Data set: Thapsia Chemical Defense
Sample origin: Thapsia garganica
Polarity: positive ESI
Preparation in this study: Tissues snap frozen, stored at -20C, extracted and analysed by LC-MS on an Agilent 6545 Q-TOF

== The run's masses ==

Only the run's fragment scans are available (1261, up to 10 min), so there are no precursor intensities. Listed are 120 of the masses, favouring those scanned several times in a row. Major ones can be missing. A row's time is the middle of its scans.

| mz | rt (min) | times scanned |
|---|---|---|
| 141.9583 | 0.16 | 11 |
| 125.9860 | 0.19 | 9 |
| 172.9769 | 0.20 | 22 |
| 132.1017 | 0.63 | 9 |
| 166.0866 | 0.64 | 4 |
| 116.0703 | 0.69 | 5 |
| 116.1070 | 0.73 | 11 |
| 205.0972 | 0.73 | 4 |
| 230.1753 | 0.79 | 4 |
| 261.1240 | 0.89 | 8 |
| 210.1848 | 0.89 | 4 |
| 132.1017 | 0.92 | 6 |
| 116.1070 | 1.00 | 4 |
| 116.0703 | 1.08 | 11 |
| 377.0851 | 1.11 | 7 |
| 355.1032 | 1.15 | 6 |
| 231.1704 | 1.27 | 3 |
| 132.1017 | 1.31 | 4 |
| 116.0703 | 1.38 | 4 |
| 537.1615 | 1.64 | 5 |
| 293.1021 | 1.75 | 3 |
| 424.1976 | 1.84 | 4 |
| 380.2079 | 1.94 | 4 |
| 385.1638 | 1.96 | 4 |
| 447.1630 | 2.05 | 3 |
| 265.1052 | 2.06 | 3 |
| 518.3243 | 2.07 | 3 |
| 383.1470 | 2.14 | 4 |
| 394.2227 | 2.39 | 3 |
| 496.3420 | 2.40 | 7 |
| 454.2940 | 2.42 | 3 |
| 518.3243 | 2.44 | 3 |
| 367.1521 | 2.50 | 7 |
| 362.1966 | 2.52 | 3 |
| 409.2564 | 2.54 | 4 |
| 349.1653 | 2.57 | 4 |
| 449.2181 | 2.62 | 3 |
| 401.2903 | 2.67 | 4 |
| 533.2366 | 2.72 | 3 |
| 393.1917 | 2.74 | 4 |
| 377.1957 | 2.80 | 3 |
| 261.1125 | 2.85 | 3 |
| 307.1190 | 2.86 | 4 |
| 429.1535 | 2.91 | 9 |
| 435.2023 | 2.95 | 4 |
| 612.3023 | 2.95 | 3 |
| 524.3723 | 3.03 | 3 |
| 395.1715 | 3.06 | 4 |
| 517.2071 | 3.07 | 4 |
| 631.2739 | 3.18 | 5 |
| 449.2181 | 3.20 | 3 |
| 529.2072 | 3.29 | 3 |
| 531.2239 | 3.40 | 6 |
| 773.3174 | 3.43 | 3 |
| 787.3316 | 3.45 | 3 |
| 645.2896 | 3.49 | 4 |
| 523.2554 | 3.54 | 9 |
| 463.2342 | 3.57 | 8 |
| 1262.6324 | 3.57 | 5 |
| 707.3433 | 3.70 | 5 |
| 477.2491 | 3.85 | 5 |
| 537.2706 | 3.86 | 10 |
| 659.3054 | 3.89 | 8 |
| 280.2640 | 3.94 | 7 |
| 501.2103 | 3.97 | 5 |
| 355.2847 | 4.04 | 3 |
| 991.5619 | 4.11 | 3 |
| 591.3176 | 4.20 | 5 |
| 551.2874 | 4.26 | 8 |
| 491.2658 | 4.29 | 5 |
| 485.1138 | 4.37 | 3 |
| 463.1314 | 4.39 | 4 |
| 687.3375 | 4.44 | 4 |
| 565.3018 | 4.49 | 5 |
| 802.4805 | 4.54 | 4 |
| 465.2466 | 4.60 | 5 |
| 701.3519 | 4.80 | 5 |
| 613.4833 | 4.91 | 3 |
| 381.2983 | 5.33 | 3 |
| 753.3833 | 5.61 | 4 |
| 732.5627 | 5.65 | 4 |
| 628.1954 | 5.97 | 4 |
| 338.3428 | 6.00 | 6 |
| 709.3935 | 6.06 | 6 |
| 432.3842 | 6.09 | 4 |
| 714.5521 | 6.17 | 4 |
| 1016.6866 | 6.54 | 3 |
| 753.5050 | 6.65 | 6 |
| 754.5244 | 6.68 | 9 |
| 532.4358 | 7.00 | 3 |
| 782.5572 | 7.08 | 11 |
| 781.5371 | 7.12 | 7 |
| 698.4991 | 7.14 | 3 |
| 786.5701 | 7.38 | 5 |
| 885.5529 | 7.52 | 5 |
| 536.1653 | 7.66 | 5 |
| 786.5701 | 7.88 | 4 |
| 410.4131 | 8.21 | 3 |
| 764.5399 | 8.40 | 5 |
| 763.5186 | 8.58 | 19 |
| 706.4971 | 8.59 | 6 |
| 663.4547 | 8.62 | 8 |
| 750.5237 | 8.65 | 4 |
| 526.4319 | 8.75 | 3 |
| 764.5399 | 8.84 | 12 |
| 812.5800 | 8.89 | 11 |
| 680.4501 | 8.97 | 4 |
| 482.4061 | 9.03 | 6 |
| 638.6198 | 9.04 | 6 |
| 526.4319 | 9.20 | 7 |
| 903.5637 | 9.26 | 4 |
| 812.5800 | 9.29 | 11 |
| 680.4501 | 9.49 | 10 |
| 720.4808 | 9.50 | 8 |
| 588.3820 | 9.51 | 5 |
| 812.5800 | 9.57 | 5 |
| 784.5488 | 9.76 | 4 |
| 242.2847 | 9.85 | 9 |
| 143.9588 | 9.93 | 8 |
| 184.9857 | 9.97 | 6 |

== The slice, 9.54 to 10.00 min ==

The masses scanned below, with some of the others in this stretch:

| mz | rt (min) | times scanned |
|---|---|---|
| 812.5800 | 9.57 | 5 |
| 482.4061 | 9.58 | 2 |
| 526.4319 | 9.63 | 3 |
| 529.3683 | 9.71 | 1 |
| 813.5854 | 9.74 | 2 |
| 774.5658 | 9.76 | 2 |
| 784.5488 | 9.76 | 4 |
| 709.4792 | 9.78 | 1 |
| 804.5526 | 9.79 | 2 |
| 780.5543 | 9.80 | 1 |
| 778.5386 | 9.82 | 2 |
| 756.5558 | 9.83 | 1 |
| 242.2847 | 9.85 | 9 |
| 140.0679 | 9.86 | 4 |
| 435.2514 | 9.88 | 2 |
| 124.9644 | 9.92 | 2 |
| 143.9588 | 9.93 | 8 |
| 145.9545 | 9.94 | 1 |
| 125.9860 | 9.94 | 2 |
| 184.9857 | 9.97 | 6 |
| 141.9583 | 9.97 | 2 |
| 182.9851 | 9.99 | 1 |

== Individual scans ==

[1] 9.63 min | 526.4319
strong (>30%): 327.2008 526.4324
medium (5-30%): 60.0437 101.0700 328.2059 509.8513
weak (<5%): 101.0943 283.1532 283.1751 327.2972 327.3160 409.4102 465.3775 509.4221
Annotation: Ion formula C27H60NO8+; adduct and structure open. (p = 0.94). Class: Organooxygen compounds. A better scan would help confirm this.
Peaks: m/z 526.4324 C27H60NO8+ precursor; m/z 465.3775 C25H53O7+; m/z 327.2008 C14H31O8+

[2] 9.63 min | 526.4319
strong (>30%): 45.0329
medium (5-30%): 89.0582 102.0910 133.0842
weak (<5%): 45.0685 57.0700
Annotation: C27H60NO8+; most likely C27H56O8 as [M+NH4]+. No structure assigned. (p = 0.71). Class: Organooxygen compounds.
Candidates for C27H56O8 [M+NH4]+, with the chance of each: CCCCCCCCCCCCCOCCOCCOCCOCCOCCOCCOCCO: 21%; none of these: 79%
Peaks: m/z 57.0700 C4H9+; m/z 45.0329 C2H5O+

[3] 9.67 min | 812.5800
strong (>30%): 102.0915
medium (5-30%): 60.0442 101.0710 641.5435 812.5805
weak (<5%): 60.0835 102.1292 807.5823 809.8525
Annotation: Low-mass fragments fit 101.0710 C4H9N2O+, 60.0442 C2H6NO+. No formula scored well. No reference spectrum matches.

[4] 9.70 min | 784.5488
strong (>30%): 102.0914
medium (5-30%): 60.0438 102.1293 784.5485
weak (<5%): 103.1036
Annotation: Tentative composition C43H79NO9P+.
Peaks: m/z 784.5485 C43H79NO9P+ precursor; m/z 102.0914 C5H12NO+; m/z 60.0438 C2H6NO+

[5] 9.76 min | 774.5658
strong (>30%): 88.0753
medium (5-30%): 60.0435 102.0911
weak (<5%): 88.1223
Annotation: Probably PS 36:0, C42H82NO10P, as [M+H-H2O]+. A better scan would help confirm this. (p = 0.75).
Peaks: m/z 102.0911 C5H12NO+; m/z 88.0753 C4H10NO+; m/z 60.0435 C2H6NO+

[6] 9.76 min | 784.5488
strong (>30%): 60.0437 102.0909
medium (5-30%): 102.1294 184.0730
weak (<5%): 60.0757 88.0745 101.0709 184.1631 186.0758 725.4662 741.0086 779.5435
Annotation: Tentative composition C43H79NO9P+.
Peaks: m/z 184.0730 C5H15NO4P+; m/z 102.0909 C5H12NO+; m/z 60.0437 C2H6NO+

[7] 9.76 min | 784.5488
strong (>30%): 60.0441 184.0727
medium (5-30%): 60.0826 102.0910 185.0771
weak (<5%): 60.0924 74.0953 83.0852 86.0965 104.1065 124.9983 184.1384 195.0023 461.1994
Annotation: Tentative composition C43H79NO9P+.
Peaks: m/z 184.0727 C5H15NO4P+; m/z 102.0910 C5H12NO+; m/z 83.0852 C6H11+; m/z 60.0441 C2H6NO+

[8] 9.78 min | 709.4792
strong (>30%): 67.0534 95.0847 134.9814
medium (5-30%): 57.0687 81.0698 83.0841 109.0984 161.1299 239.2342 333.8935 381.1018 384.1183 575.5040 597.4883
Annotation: C38H71NaO8P+; most likely C38H71O8P as [M+Na]+. No structure assigned. (p = 0.90). Class: Glycerophospholipids.
Peaks: m/z 134.9814 CH5NaO4P+; m/z 95.0847 C7H11+; m/z 81.0698 C6H9+; m/z 67.0534 C5H7+; m/z 57.0687 C4H9+

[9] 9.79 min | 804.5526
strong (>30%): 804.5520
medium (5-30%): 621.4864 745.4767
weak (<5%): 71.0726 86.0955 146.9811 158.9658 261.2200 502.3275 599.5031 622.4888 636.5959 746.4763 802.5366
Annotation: C44H80NNaO8P+; most likely C44H80NO8P as [M+Na]+. No structure assigned. (p = 0.71). Class: Glycerophospholipids.
Peaks: m/z 804.5520 C44H80NNaO8P+ precursor; m/z 746.4763 C40H70NNaO8P+; m/z 745.4767 C41H71NaO8P+; m/z 636.5959 C40H78NO4+; m/z 146.9811 C2H5NaO4P+; m/z 86.0955 C5H12N+

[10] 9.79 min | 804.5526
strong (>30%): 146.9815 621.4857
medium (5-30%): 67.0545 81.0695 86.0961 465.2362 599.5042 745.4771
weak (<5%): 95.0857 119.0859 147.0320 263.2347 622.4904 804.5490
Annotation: C44H80NNaO8P+; most likely C44H80NO8P as [M+Na]+. No structure assigned. (p = 0.94).
Peaks: m/z 804.5490 C44H80NNaO8P+ precursor; m/z 745.4771 C41H71NaO8P+; m/z 146.9815 C2H5NaO4P+; m/z 119.0859 C9H11+; m/z 95.0857 C7H11+; m/z 86.0961 C5H12N+; m/z 81.0695 C6H9+; m/z 67.0545 C5H7+

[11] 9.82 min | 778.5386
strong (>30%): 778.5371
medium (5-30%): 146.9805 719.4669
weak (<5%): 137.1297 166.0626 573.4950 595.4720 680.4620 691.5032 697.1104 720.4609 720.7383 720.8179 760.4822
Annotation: C42H78NNaO8P+; most likely C42H78NO8P as [M+Na]+. No structure assigned. (p = 0.78). Class: Glycerophospholipids.
Peaks: m/z 778.5371 C42H78NNaO8P+ precursor; m/z 720.4609 C38H68NNaO8P+; m/z 146.9805 C2H5NaO4P+

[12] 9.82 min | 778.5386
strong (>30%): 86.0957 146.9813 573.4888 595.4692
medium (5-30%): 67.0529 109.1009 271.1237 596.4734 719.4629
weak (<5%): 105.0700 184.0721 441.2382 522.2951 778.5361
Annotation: C42H78NNaO8P+; most likely C42H78NO8P as [M+Na]+. No structure assigned. (p = 0.91). Class: Glycerophospholipids.
Peaks: m/z 778.5361 C42H78NNaO8P+ precursor; m/z 719.4629 C39H69NaO8P+; m/z 573.4888 C37H65O4+; m/z 146.9813 C2H5NaO4P+; m/z 109.1009 C8H13+; m/z 86.0957 C5H12N+

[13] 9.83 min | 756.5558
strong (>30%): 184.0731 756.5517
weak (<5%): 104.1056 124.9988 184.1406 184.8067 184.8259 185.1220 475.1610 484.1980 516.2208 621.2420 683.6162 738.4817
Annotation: Comes out with scan 11, and together they fit one molecule, C42H78NO8P, as [M+Na]+ there and [M+H]+ here. [M+H]+ of PC 34:3, C42H78NO8P (rule-based lipid annotation). Only the total of carbons and double bonds is known.
Peaks: m/z 756.5517 C42H79NO8P+ precursor; m/z 184.0731 C5H15NO4P+

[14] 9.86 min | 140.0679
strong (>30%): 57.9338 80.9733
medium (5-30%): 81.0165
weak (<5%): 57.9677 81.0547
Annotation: Tentative composition C5H11NNaO2+. A better scan would help confirm this. Much of the strong signal is not assigned to this ion.

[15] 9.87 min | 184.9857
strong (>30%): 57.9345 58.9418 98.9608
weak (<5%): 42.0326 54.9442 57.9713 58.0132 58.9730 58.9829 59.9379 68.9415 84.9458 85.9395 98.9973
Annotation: Likely inorganic or metal-containing ion. (p = 0.80)

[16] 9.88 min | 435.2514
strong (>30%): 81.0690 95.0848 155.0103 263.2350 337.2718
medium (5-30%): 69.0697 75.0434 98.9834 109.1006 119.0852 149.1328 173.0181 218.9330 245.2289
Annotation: [M+H]+ of LPA 18:2, C21H39O7P. (p = 0.91).
Peaks: m/z 337.2718 C21H37O3+; m/z 263.2350 C18H31O+; m/z 155.0103 C3H8O5P+; m/z 149.1328 C11H17+; m/z 119.0852 C9H11+; m/z 109.1006 C8H13+; m/z 98.9834 H4O4P+; m/z 95.0848 C7H11+; m/z 81.0690 C6H9+; m/z 75.0434 C3H7O2+; m/z 69.0697 C5H9+

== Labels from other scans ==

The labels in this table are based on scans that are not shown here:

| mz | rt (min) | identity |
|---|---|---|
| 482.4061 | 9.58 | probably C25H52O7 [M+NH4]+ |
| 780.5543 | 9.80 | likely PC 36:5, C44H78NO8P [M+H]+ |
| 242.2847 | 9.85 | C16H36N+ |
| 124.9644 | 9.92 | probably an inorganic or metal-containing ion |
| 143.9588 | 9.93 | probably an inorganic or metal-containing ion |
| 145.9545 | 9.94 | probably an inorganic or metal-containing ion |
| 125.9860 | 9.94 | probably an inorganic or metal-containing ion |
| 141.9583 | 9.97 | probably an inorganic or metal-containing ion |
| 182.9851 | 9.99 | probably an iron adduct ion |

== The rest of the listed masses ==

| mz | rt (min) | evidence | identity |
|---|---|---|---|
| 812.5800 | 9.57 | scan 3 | no label |
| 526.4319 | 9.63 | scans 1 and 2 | probably C27H56O8 [M+NH4]+ |
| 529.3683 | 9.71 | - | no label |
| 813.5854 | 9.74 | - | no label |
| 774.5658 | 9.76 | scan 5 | likely PS 36:0, C42H82NO10P [M+H-H2O]+ |
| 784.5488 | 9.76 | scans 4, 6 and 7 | tentatively C43H79NO9P+ |
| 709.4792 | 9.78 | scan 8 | probably C38H71O8P [M+Na]+ |
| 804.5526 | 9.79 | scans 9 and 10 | probably C44H80NO8P [M+Na]+ |
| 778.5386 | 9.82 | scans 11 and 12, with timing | probably [M+Na]+ of the molecule that gives 756.5558 (PC 34:3) |
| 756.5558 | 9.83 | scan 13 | PC 34:3, C42H78NO8P [M+H]+ |
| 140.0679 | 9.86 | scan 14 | tentatively C5H11NNaO2+ (the spectrum may be mixed) |
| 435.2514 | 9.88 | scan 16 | LPA 18:2, C21H39O7P [M+H]+ |
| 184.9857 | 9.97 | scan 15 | probably an inorganic or metal-containing ion |

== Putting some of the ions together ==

- At 9.83 min, 2 masses probably come from one molecule, PC 34:3 (C42H78NO8P): 756.5558 [M+H]+ and 778.5386 [M+Na]+.